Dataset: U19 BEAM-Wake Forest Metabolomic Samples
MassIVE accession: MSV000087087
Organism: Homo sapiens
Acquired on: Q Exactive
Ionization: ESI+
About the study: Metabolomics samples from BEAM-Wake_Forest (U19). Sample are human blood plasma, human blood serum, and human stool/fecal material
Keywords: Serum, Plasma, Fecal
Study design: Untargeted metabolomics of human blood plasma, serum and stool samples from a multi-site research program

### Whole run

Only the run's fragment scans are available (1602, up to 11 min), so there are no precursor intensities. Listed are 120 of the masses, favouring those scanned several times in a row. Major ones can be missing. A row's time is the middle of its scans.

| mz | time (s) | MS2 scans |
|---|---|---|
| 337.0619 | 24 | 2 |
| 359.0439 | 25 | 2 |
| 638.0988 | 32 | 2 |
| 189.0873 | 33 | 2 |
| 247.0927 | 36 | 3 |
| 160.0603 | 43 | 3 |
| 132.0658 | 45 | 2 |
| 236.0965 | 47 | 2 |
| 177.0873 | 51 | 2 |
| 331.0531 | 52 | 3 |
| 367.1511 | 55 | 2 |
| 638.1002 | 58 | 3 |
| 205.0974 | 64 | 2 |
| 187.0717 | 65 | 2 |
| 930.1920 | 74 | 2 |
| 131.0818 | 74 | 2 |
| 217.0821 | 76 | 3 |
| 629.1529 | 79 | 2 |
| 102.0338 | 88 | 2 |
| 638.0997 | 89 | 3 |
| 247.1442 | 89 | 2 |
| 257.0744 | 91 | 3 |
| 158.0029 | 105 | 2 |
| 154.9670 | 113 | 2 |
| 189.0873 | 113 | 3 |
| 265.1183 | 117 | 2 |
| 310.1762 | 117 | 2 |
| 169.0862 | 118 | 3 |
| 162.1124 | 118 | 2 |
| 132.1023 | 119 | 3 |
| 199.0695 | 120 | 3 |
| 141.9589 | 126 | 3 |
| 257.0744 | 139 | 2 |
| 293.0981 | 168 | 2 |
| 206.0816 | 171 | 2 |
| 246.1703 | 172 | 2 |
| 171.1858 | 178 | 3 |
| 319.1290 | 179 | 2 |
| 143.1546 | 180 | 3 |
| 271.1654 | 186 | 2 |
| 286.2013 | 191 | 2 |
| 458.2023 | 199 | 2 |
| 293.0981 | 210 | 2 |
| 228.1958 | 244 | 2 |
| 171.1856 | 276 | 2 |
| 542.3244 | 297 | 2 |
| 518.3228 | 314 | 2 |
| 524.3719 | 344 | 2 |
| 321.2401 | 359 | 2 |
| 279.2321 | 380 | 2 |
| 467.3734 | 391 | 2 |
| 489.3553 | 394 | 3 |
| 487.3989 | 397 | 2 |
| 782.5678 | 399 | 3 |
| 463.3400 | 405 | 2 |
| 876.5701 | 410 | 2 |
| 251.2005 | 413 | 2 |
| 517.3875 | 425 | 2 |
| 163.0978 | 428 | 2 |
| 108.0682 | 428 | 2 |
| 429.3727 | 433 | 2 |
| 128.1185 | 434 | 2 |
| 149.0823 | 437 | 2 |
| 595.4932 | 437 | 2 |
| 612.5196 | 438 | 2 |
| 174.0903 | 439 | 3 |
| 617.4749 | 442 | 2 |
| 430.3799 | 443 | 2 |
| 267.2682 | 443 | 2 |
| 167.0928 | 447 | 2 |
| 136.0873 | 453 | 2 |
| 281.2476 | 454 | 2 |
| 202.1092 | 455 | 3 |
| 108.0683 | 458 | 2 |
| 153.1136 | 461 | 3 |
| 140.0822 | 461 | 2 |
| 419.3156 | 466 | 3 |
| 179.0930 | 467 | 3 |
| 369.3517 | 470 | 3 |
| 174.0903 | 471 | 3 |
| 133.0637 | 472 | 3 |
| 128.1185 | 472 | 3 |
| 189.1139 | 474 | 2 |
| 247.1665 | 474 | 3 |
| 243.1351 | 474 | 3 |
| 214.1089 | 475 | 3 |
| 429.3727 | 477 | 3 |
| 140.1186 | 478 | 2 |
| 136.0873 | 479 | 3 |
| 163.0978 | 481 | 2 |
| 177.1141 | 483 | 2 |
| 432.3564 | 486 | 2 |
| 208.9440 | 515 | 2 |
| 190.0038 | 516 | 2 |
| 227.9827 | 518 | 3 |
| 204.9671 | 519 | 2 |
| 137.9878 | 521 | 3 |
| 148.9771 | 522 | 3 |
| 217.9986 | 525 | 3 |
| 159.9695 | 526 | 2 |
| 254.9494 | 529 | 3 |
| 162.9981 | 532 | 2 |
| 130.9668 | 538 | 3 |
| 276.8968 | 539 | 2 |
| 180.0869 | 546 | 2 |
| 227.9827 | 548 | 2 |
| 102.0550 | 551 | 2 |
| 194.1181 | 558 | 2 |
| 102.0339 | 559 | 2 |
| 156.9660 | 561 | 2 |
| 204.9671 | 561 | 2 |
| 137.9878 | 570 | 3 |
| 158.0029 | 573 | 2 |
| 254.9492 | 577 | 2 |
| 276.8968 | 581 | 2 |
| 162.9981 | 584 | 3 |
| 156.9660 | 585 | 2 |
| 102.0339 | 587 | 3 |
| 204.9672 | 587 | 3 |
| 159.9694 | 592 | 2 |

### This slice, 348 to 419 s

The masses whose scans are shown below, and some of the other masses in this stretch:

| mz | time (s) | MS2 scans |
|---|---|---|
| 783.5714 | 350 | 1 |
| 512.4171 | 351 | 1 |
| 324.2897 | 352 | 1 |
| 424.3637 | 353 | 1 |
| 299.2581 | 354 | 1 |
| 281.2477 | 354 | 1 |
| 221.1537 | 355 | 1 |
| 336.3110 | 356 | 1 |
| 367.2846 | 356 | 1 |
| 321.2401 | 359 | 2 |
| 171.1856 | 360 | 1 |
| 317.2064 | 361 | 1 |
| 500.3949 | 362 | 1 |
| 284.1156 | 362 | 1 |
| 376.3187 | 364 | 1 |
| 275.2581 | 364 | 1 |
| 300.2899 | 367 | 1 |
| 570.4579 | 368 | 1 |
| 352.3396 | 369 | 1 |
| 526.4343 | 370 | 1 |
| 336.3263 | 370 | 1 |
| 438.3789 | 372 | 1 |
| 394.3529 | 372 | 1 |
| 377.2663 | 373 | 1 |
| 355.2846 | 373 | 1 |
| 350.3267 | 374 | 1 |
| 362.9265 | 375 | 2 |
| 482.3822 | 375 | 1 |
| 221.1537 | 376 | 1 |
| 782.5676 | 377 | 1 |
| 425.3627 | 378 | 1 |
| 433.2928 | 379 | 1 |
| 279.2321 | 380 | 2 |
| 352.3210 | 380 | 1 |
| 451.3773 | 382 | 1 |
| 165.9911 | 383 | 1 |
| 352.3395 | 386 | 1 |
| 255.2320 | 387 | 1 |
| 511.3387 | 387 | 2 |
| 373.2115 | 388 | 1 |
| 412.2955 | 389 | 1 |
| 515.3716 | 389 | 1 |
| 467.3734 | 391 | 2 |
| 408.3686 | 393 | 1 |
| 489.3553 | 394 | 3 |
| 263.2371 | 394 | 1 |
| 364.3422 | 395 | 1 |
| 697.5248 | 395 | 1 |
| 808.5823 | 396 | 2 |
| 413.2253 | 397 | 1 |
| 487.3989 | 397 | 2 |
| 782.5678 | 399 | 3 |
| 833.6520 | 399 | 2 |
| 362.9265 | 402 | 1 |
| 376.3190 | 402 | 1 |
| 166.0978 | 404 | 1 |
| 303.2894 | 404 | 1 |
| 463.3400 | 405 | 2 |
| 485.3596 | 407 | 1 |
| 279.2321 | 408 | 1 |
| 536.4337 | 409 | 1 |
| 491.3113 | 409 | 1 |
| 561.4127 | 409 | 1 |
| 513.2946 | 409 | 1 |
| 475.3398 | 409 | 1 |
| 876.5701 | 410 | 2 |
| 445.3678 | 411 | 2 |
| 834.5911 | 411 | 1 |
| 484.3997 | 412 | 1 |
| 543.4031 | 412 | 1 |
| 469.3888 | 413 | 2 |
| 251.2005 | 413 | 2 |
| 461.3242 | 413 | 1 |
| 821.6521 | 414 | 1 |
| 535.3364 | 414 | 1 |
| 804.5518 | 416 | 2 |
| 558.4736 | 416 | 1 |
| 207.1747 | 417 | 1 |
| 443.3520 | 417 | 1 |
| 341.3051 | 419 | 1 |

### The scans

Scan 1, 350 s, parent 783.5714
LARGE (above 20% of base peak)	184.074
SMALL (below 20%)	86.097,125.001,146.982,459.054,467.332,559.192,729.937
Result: Ion formula probably C42H82NNaO8P+. Likely class: Glycerophospholipids. What was isolated is the M+1 isotope of that ion.

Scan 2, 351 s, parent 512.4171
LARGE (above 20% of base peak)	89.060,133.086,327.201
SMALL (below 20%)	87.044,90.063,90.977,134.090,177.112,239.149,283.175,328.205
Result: Likely formula C26H54O8 ([M+NH4]+, ion C26H58NO8+). Likely class: Organooxygen compounds.
Assigned peaks: 89.060 C4H9O2+; 133.086 C6H13O3+; 177.112 C8H17O4+; 239.149 C10H23O6+; 327.201 C14H31O8+

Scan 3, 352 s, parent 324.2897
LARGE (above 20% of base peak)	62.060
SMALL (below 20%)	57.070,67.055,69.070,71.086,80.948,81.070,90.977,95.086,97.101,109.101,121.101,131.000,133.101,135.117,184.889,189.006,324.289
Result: NAE 18:2, C20H37NO2, [M+H]+; N-acylethanolamine by its class-specific fragments.
Assigned peaks: 57.070 C4H9+; 62.060 C2H8NO+; 67.055 C5H7+; 69.070 C5H9+; 71.086 C5H11+; 81.070 C6H9+; 95.086 C7H11+; 97.101 C7H13+; 109.101 C8H13+; 121.101 C9H13+; 133.101 C10H13+; 135.117 C10H15+; 324.289 C20H38NO2+ (precursor)

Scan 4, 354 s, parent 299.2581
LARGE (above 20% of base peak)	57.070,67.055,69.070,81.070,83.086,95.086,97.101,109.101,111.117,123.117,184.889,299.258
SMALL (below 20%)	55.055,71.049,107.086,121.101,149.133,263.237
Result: Composition C18H35O3+; not identified further.
Assigned peaks: 55.055 C4H7+; 57.070 C4H9+; 67.055 C5H7+; 69.070 C5H9+; 71.049 C4H7O+; 81.070 C6H9+; 83.086 C6H11+; 95.086 C7H11+; 97.101 C7H13+; 107.086 C8H11+; 109.101 C8H13+; 111.117 C8H15+; 121.101 C9H13+; 123.117 C9H15+; 149.133 C11H17+; 263.237 C18H31O+; 299.258 C18H35O3+ (precursor)

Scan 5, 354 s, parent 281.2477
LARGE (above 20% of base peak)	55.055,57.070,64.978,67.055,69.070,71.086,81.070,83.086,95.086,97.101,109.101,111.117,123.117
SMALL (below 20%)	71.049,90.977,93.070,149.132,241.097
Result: Composition C18H33O2+; not identified further.
Assigned peaks: 55.055 C4H7+; 57.070 C4H9+; 67.055 C5H7+; 69.070 C5H9+; 71.049 C4H7O+; 71.086 C5H11+; 81.070 C6H9+; 83.086 C6H11+; 93.070 C7H9+; 95.086 C7H11+; 97.101 C7H13+; 109.101 C8H13+; 111.117 C8H15+; 123.117 C9H15+; 149.132 C11H17+

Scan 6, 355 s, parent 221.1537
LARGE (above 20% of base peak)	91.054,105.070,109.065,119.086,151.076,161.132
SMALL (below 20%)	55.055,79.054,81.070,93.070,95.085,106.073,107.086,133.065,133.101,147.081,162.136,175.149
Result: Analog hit: Dihydrojasmonic Acid | CCCCCC1C(=O)CCC1CC(=O)O | [M+H-H2O]+ | delta +26.0157 | +C2H2. 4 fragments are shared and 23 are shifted. Ion formula C14H21O2+. Most simply C2H2 more (two carbons and a double bond), position undetermined. The link is tentative.
Assigned peaks: 55.055 C4H7+; 79.054 C6H7+; 81.070 C6H9+; 91.054 C7H7+; 93.070 C7H9+; 95.085 C7H11+; 105.070 C8H9+; 107.086 C8H11+; 109.065 C7H9O+; 119.086 C9H11+; 133.065 C9H9O+; 133.101 C10H13+; 147.081 C10H11O+; 151.076 C9H11O2+; 161.132 C12H17+; 175.149 C13H19+

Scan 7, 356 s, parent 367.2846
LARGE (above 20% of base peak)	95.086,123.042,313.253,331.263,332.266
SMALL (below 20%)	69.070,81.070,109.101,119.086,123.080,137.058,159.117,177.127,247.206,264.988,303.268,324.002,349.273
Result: Composition C22H39O4+; not identified further.
Assigned peaks: 69.070 C5H9+; 81.070 C6H9+; 95.086 C7H11+; 109.101 C8H13+; 119.086 C9H11+; 123.080 C8H11O+; 159.117 C12H15+; 177.127 C12H17O+; 247.206 C17H27O+; 303.268 C21H35O+; 313.253 C22H33O+; 331.263 C22H35O2+; 349.273 C22H37O3+

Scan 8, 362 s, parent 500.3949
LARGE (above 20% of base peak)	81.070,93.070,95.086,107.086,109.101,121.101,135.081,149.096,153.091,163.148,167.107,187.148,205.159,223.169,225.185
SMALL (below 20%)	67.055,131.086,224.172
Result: Likely formula C28H50O6 ([M+NH4]+, ion C28H54NO6+).
Assigned peaks: 67.055 C5H7+; 81.070 C6H9+; 93.070 C7H9+; 95.086 C7H11+; 107.086 C8H11+; 109.101 C8H13+; 121.101 C9H13+; 131.086 C10H11+; 135.081 C9H11O+; 149.096 C10H13O+; 153.091 C9H13O2+; 163.148 C12H19+; 167.107 C10H15O2+; 187.148 C14H19+; 205.159 C14H21O+; 223.169 C14H23O2+; 225.185 C14H25O2+

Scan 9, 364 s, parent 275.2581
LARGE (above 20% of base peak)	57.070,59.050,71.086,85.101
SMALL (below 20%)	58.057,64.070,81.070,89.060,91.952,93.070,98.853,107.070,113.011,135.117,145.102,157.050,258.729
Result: Likely formula C16H34O3 ([M+H]+, ion C16H35O3+).
Assigned peaks: 57.070 C4H9+; 59.050 C3H7O+; 71.086 C5H11+; 81.070 C6H9+; 85.101 C6H13+; 93.070 C7H9+; 107.070 C4H11O3+; 135.117 C10H15+
Ranked candidates for C16H34O3 [M+H]+: 1-(1-decoxypropan-2-yloxy)propan-2-ol, CCCCCCCCCCOCC(C)OCC(C)O (11%); CC(C)CCCC(C)CCOCC(C)OCC(C)O (in silico) (8%); other (81%)

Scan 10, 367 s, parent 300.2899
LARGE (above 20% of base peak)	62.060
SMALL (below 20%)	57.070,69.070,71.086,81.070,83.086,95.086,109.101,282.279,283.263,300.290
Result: Level 2: Palmitoylethanolamide | C18H37NO2 | [M+H]+ | CCCCCCCCCCCCCCCC(=O)NCCO Chain, branch and double-bond positions are not determined. Class: Carboximidic acids and derivatives.
Assigned peaks: 57.070 C4H9+; 62.060 C2H8NO+; 69.070 C5H9+; 71.086 C5H11+; 81.070 C6H9+; 83.086 C6H11+; 95.086 C7H11+; 109.101 C8H13+; 282.279 C18H36NO+; 283.263 C18H35O2+; 300.290 C18H38NO2+ (precursor)

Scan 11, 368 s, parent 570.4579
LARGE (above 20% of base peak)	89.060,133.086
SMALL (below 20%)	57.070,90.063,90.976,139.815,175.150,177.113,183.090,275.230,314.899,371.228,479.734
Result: Likely formula C29H60O9 ([M+NH4]+, ion C29H64NO9+).
Assigned peaks: 57.070 C4H9+; 89.060 C4H9O2+; 133.086 C6H13O3+; 177.113 C8H17O4+; 371.228 C16H35O9+
Ranked candidates for C29H60O9 [M+NH4]+: CCCCCCCCCCCC(C)OCCOCCOCCOCCOCCOCCOCCOCCO (26%); CCCCCCCCCCCCCOCCOCCOCCOCCOCCOCCOCCOCCO (14%); CCCCCCCCCCC(CC)OCCOCCOCCOCCOCCOCCOCCOCCO (in silico) (4%); CCCCCCC(CCCCCC)OCCOCCOCCOCCOCCOCCOCCOCCO (in silico) (3%); other (53%)

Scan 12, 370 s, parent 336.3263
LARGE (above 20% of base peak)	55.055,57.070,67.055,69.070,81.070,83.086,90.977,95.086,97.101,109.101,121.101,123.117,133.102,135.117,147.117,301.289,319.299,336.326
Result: Likely formula C22H41NO ([M+H]+, ion C22H42NO+).
Assigned peaks: 55.055 C4H7+; 57.070 C4H9+; 67.055 C5H7+; 69.070 C5H9+; 81.070 C6H9+; 83.086 C6H11+; 95.086 C7H11+; 97.101 C7H13+; 109.101 C8H13+; 121.101 C9H13+; 123.117 C9H15+; 133.102 C10H13+; 135.117 C10H15+; 147.117 C11H15+; 301.289 C22H37+; 319.299 C22H39O+; 336.326 C22H42NO+ (precursor)

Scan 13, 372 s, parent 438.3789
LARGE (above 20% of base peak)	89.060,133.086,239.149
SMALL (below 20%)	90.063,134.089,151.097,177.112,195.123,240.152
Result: Likely formula C23H48O6 ([M+NH4]+, ion C23H52NO6+). Likely class: Organooxygen compounds.
Assigned peaks: 151.097 C6H15O4+; 239.149 C10H23O6+
Ranked candidates for C23H48O6 [M+NH4]+: 2-[2-[2-[2-(2-tridecoxyethoxy)ethoxy]ethoxy]ethoxy]ethanol, CCCCCCCCCCCCCOCCOCCOCCOCCOCCO (13%); CCCCCCCCCCCC(C)OCCOCCOCCOCCOCCO (in silico) (8%); CCCCCCCC(CCCCC)OCCOCCOCCOCCOCCO (3%); other (76%)

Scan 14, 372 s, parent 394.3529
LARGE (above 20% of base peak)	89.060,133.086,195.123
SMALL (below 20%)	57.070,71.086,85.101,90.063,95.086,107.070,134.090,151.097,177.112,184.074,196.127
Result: Likely formula C21H44O5 ([M+NH4]+, ion C21H48NO5+). Likely class: Organooxygen compounds.
Assigned peaks: 57.070 C4H9+; 71.086 C5H11+; 107.070 C4H11O3+; 151.097 C6H15O4+; 195.123 C8H19O5+
Ranked candidates for C21H44O5 [M+NH4]+: 2-[2-[2-(2-tridecoxyethoxy)ethoxy]ethoxy]ethanol, CCCCCCCCCCCCCOCCOCCOCCOCCO (13%); 2-[2-[2-(2-tridecan-7-yloxyethoxy)ethoxy]ethoxy]ethanol, CCCCCCC(CCCCCC)OCCOCCOCCOCCO (6%); CCCCCCCCCCCC(C)OCCOCCOCCOCCO (in silico) (4%); other (77%)

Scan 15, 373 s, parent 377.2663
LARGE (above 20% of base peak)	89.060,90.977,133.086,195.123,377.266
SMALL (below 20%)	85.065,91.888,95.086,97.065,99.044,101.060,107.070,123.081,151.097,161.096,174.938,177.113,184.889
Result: Probably MG 18:2, C21H38O4, as [M+Na]+. Another ion of the same compound would help confirm this.
Assigned peaks: 85.065 C5H9O+; 95.086 C7H11+; 97.065 C6H9O+; 99.044 C5H7O2+; 101.060 C5H9O2+; 107.070 C4H11O3+; 123.081 C8H11O+; 151.097 C6H15O4+; 161.096 C11H13O+; 377.266 C21H38NaO4+ (precursor)

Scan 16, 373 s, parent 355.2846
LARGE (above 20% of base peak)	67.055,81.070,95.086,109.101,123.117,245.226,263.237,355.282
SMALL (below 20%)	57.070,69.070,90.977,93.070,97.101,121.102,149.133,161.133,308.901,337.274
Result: Appears at about the same time as scan 15, and the two masses fit one molecule, C21H38O4, as [M+Na]+ there and [M+H]+ here. C21H38O4, [M+H]+: MG 18:2 or an isomer (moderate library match). Double-bond position and branching are not determined.
Assigned peaks: 81.070 C6H9+; 93.070 C7H9+; 95.086 C7H11+; 97.101 C7H13+; 109.101 C8H13+; 121.102 C9H13+; 123.117 C9H15+; 149.133 C11H17+; 161.133 C12H17+; 245.226 C18H29+; 263.237 C18H31O+; 337.274 C21H37O3+; 355.282 C21H39O4+ (precursor)

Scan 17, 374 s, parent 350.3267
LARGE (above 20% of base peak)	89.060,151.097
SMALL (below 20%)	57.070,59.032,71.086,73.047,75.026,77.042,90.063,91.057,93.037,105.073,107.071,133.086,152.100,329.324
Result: Likely formula C19H40O4 ([M+NH4]+, ion C19H44NO4+). Likely class: Organooxygen compounds.
Assigned peaks: 151.097 C6H15O4+
Ranked candidates for C19H40O4 [M+NH4]+: 2-[2-(2-tridecoxyethoxy)ethoxy]ethanol, CCCCCCCCCCCCCOCCOCCOCCO (50%); 2-[2-(2-tridecan-2-yloxyethoxy)ethoxy]ethanol, CCCCCCCCCCCC(C)OCCOCCOCCO (9%); other (41%)

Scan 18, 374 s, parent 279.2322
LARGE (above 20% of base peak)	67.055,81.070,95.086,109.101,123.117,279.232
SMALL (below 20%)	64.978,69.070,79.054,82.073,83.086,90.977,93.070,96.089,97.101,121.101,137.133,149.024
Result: Composition C18H31O2+; not identified further. Likely class: Fatty Acyls.
Assigned peaks: 67.055 C5H7+; 69.070 C5H9+; 79.054 C6H7+; 81.070 C6H9+; 83.086 C6H11+; 93.070 C7H9+; 95.086 C7H11+; 97.101 C7H13+; 109.101 C8H13+; 121.101 C9H13+; 123.117 C9H15+; 137.133 C10H17+; 279.232 C18H31O2+ (precursor)

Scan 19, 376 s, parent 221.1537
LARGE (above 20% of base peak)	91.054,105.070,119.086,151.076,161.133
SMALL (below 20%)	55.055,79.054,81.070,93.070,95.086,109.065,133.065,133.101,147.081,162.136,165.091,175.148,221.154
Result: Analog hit: Dihydrojasmonic Acid | CCCCCC1C(=O)CCC1CC(=O)O | [M+H-H2O]+ | delta +26.0157 | +C2H2. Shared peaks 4, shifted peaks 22. Ion formula C14H21O2+. Probably C2H2 more (two carbons and a double bond); the site is not known. The formula is firmer than the structure.
Assigned peaks: 55.055 C4H7+; 79.054 C6H7+; 81.070 C6H9+; 91.054 C7H7+; 93.070 C7H9+; 95.086 C7H11+; 105.070 C8H9+; 109.065 C7H9O+; 119.086 C9H11+; 133.065 C9H9O+; 133.101 C10H13+; 147.081 C10H11O+; 151.076 C9H11O2+; 161.133 C12H17+; 165.091 C10H13O2+; 175.148 C13H19+; 221.154 C14H21O2+ (precursor)

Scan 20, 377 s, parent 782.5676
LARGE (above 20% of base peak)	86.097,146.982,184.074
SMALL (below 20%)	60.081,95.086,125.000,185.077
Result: Composition C42H82NNaO8P+; not identified further.
Assigned peaks: 86.097 C5H12N+; 146.982 C2H5NaO4P+

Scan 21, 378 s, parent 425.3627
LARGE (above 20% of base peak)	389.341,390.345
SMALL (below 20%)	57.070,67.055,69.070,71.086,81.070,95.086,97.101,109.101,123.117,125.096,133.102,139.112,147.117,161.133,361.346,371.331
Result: Likely formula C26H48O4 ([M+H]+, ion C26H49O4+). Likely class: Fatty Acyls.
Assigned peaks: 57.070 C4H9+; 67.055 C5H7+; 69.070 C5H9+; 71.086 C5H11+; 81.070 C6H9+; 95.086 C7H11+; 97.101 C7H13+; 109.101 C8H13+; 123.117 C9H15+; 125.096 C8H13O+; 133.102 C10H13+; 139.112 C9H15O+; 147.117 C11H15+; 161.133 C12H17+; 361.346 C25H45O+; 371.331 C26H43O+; 389.341 C26H45O2+

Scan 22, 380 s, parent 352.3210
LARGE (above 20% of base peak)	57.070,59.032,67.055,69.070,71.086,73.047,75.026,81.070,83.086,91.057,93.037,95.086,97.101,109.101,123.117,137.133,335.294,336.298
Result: Composition C22H42NO2+; not identified further.
Assigned peaks: 57.070 C4H9+; 67.055 C5H7+; 69.070 C5H9+; 71.086 C5H11+; 81.070 C6H9+; 83.086 C6H11+; 95.086 C7H11+; 97.101 C7H13+; 109.101 C8H13+; 123.117 C9H15+; 137.133 C10H17+; 335.294 C22H39O2+

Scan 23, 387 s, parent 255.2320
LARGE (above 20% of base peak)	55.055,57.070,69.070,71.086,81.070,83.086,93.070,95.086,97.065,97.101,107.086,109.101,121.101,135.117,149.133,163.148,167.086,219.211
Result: Composition C16H31O2+; not identified further. Likely class: Fatty Acyls.
Assigned peaks: 55.055 C4H7+; 57.070 C4H9+; 69.070 C5H9+; 71.086 C5H11+; 81.070 C6H9+; 83.086 C6H11+; 93.070 C7H9+; 95.086 C7H11+; 97.065 C6H9O+; 97.101 C7H13+; 107.086 C8H11+; 109.101 C8H13+; 121.101 C9H13+; 135.117 C10H15+; 219.211 C16H27+

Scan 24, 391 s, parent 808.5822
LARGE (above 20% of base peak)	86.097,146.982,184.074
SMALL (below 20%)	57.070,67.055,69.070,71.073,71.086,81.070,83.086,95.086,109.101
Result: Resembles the [M+Na]+ spectrum of PC 34:1 (m/z 782.5670); the precursor differs by +C2H2. 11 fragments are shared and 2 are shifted. That gives C44H84NO8P ([M+Na]+). The link is tentative.
Assigned peaks: 71.086 C5H11+; 81.070 C6H9+; 83.086 C6H11+; 86.097 C5H12N+; 95.086 C7H11+; 109.101 C8H13+; 146.982 C2H5NaO4P+

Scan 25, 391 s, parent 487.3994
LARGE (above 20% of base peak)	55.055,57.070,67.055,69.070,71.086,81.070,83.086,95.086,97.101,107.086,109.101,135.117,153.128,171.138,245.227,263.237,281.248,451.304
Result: Likely formula C28H54O6 ([M+H]+, ion C28H55O6+).
Assigned peaks: 55.055 C4H7+; 57.070 C4H9+; 67.055 C5H7+; 69.070 C5H9+; 71.086 C5H11+; 81.070 C6H9+; 83.086 C6H11+; 95.086 C7H11+; 97.101 C7H13+; 107.086 C8H11+; 109.101 C8H13+; 135.117 C10H15+; 153.128 C10H17O+; 171.138 C10H19O2+; 245.227 C18H29+; 263.237 C18H31O+; 281.248 C18H33O2+
Ranked candidates for C28H54O6 [M+H]+: CCCCCCCCC(O)C(CCCCCCCC(=O)O)OC(=O)CC(C)CCCC(C)(C)O (14%); CCCCCCCCC(OC(=O)CC(C)CCCC(C)(C)O)C(O)CCCCCCCC(=O)O (8%); other (78%)

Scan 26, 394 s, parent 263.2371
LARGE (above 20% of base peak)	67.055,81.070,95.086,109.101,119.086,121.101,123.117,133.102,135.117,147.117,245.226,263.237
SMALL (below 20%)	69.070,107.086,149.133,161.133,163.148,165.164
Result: Composition C18H31O+; not identified further. Likely class: Fatty Acyls.
Assigned peaks: 67.055 C5H7+; 69.070 C5H9+; 81.070 C6H9+; 95.086 C7H11+; 107.086 C8H11+; 109.101 C8H13+; 119.086 C9H11+; 121.101 C9H13+; 123.117 C9H15+; 133.102 C10H13+; 135.117 C10H15+; 147.117 C11H15+; 149.133 C11H17+; 161.133 C12H17+; 163.148 C12H19+; 165.164 C12H21+; 245.226 C18H29+; 263.237 C18H31O+ (precursor)

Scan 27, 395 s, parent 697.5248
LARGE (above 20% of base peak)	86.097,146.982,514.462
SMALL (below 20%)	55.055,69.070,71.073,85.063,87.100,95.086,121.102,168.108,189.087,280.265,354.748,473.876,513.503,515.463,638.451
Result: Lipid SM 32:1;O2 (C37H75N2O6P, [M+Na]+); chains and positions are not fixed.
Assigned peaks: 86.097 C5H12N+; 95.086 C7H11+; 121.102 C9H13+; 146.982 C2H5NaO4P+; 514.462 C34H60NO2+; 638.451 C34H66NNaO6P+

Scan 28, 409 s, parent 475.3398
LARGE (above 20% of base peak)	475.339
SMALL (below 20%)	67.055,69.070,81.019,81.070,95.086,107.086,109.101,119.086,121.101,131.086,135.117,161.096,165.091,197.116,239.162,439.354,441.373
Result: Ion formula probably C27H48NaO5+.
Assigned peaks: 67.055 C5H7+; 69.070 C5H9+; 81.070 C6H9+; 95.086 C7H11+; 107.086 C8H11+; 109.101 C8H13+; 119.086 C9H11+; 121.101 C9H13+; 131.086 C10H11+; 135.117 C10H15+; 161.096 C11H13O+; 165.091 C10H13O2+; 197.116 C9H18NaO3+; 239.162 C12H24NaO3+; 475.339 C27H48NaO5+ (precursor)

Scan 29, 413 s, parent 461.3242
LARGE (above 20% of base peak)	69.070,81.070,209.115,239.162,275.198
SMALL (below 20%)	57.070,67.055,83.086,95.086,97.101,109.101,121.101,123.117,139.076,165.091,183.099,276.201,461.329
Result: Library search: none. Ranked ion formulas (unconfirmed): C26H46NaO5+ 0.12. Fragments with one fitting formula: 165.091 C10H13O2+, 139.076 C8H11O2+, 123.117 C9H15+, 121.101 C9H13+, 109.101 C8H13+, 97.101 C7H13+, 95.086 C7H11+, 83.086 C6H11+, 81.070 C6H9+, 69.070 C5H9+, 67.055 C5H7+, 57.070 C4H9+.

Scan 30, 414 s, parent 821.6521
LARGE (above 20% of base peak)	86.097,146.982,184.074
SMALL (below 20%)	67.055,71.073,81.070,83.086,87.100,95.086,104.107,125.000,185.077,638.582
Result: Composition C46H91N2NaO6P+; not identified further.
Assigned peaks: 67.055 C5H7+; 81.070 C6H9+; 83.086 C6H11+; 86.097 C5H12N+; 95.086 C7H11+; 146.982 C2H5NaO4P+

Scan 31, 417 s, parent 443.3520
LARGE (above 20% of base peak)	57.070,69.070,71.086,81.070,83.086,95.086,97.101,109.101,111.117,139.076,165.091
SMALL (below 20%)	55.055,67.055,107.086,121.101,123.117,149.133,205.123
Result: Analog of FA 22:1; mass difference +104.0262, +C7H4O. 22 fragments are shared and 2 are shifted. That gives C29H46O3 ([M+H]+). The link is tentative.
Assigned peaks: 55.055 C4H7+; 57.070 C4H9+; 67.055 C5H7+; 69.070 C5H9+; 71.086 C5H11+; 81.070 C6H9+; 83.086 C6H11+; 95.086 C7H11+; 97.101 C7H13+; 107.086 C8H11+; 109.101 C8H13+; 111.117 C8H15+; 121.101 C9H13+; 123.117 C9H15+; 149.133 C11H17+

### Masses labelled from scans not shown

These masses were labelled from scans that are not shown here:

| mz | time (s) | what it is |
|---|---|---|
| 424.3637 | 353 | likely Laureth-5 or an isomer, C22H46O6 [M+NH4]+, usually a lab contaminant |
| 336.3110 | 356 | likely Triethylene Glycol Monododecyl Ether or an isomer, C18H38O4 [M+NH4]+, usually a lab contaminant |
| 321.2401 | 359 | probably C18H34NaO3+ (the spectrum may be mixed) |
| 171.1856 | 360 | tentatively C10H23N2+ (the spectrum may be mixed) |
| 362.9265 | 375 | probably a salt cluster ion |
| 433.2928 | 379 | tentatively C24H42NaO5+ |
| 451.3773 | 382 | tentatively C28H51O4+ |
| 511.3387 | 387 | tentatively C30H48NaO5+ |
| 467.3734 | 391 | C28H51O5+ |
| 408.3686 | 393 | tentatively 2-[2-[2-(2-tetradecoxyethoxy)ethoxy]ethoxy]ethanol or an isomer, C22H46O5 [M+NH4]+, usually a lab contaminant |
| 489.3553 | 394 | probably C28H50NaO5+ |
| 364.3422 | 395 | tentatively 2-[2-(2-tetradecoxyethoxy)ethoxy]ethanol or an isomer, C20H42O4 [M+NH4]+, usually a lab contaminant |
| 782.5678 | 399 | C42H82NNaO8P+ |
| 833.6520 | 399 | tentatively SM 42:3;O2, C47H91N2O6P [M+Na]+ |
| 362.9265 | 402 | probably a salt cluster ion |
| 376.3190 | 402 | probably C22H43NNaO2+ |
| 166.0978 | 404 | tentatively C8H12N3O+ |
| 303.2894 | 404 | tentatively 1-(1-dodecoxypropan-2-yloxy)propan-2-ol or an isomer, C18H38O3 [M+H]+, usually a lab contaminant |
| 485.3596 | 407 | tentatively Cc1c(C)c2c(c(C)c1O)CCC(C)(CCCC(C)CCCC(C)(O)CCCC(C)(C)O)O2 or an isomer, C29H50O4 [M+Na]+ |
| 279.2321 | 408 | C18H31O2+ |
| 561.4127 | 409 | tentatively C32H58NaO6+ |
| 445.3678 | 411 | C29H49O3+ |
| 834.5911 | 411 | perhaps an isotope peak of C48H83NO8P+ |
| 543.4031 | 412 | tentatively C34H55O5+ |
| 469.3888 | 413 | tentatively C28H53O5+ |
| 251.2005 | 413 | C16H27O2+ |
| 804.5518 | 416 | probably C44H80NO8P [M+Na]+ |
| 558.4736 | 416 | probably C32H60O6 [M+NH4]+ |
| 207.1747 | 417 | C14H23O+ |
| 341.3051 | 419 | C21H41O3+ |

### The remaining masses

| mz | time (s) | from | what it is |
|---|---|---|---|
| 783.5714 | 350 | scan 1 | perhaps an isotope peak of C42H82NNaO8P+ |
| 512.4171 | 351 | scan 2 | probably C26H54O8 [M+NH4]+, in a PEG-type series, so probably a contaminant |
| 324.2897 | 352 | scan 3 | NAE 18:2, C20H37NO2 [M+H]+ |
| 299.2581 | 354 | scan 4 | C18H35O3+ |
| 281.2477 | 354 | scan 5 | C18H33O2+ |
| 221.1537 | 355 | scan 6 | C14H21O2+ |
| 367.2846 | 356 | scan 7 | C22H39O4+ |
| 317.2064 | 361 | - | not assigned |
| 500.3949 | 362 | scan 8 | probably C28H50O6 [M+NH4]+ |
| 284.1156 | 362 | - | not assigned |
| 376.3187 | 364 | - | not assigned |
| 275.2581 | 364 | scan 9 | probably C16H34O3 [M+H]+ |
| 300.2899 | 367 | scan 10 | putatively Palmitoylethanolamide or an isomer, C18H37NO2 [M+H]+ |
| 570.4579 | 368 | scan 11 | probably C29H60O9 [M+NH4]+ |
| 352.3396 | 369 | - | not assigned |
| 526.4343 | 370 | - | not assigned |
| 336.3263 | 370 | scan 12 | probably C22H41NO [M+H]+ |
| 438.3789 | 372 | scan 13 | probably C23H48O6 [M+NH4]+ |
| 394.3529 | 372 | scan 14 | probably C21H44O5 [M+NH4]+ |
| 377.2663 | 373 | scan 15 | likely MG 18:2, C21H38O4 [M+Na]+ |
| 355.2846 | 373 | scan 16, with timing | probably [M+H]+ of the molecule that gives 377.2663 (likely MG 18:2) |
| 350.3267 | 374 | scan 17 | probably C19H40O4 [M+NH4]+ |
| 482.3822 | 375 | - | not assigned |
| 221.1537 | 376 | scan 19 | C14H21O2+ |
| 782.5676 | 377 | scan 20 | C42H82NNaO8P+ |
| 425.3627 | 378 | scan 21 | probably C26H48O4 [M+H]+ |
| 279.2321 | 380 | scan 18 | C18H31O2+ |
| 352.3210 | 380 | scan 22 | C22H42NO2+ |
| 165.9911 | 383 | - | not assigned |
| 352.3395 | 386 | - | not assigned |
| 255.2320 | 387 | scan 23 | C16H31O2+ |
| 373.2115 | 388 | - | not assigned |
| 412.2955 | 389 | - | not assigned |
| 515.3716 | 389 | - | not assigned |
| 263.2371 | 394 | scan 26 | C18H31O+ |
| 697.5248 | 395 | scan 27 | SM 32:1;O2, C37H75N2O6P [M+Na]+ |
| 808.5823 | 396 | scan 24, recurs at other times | probably C44H84NO8P [M+Na]+ (perhaps background, or a peak's tail) |
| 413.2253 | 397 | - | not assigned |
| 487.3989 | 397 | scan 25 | probably C28H54O6 [M+H]+ |
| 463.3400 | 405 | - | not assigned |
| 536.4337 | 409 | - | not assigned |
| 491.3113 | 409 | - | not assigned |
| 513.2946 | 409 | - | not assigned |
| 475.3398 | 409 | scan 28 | tentatively C27H48NaO5+ |
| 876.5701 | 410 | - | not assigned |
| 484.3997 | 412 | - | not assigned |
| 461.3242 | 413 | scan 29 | not assigned |
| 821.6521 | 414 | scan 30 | C46H91N2NaO6P+ |
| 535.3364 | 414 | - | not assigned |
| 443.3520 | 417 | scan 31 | probably C29H46O3 [M+H]+ |

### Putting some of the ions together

- At 373 s, 2 masses probably come from one molecule, likely MG 18:2 (C21H38O4): 377.2663 [M+Na]+ and 355.2846 [M+H]+.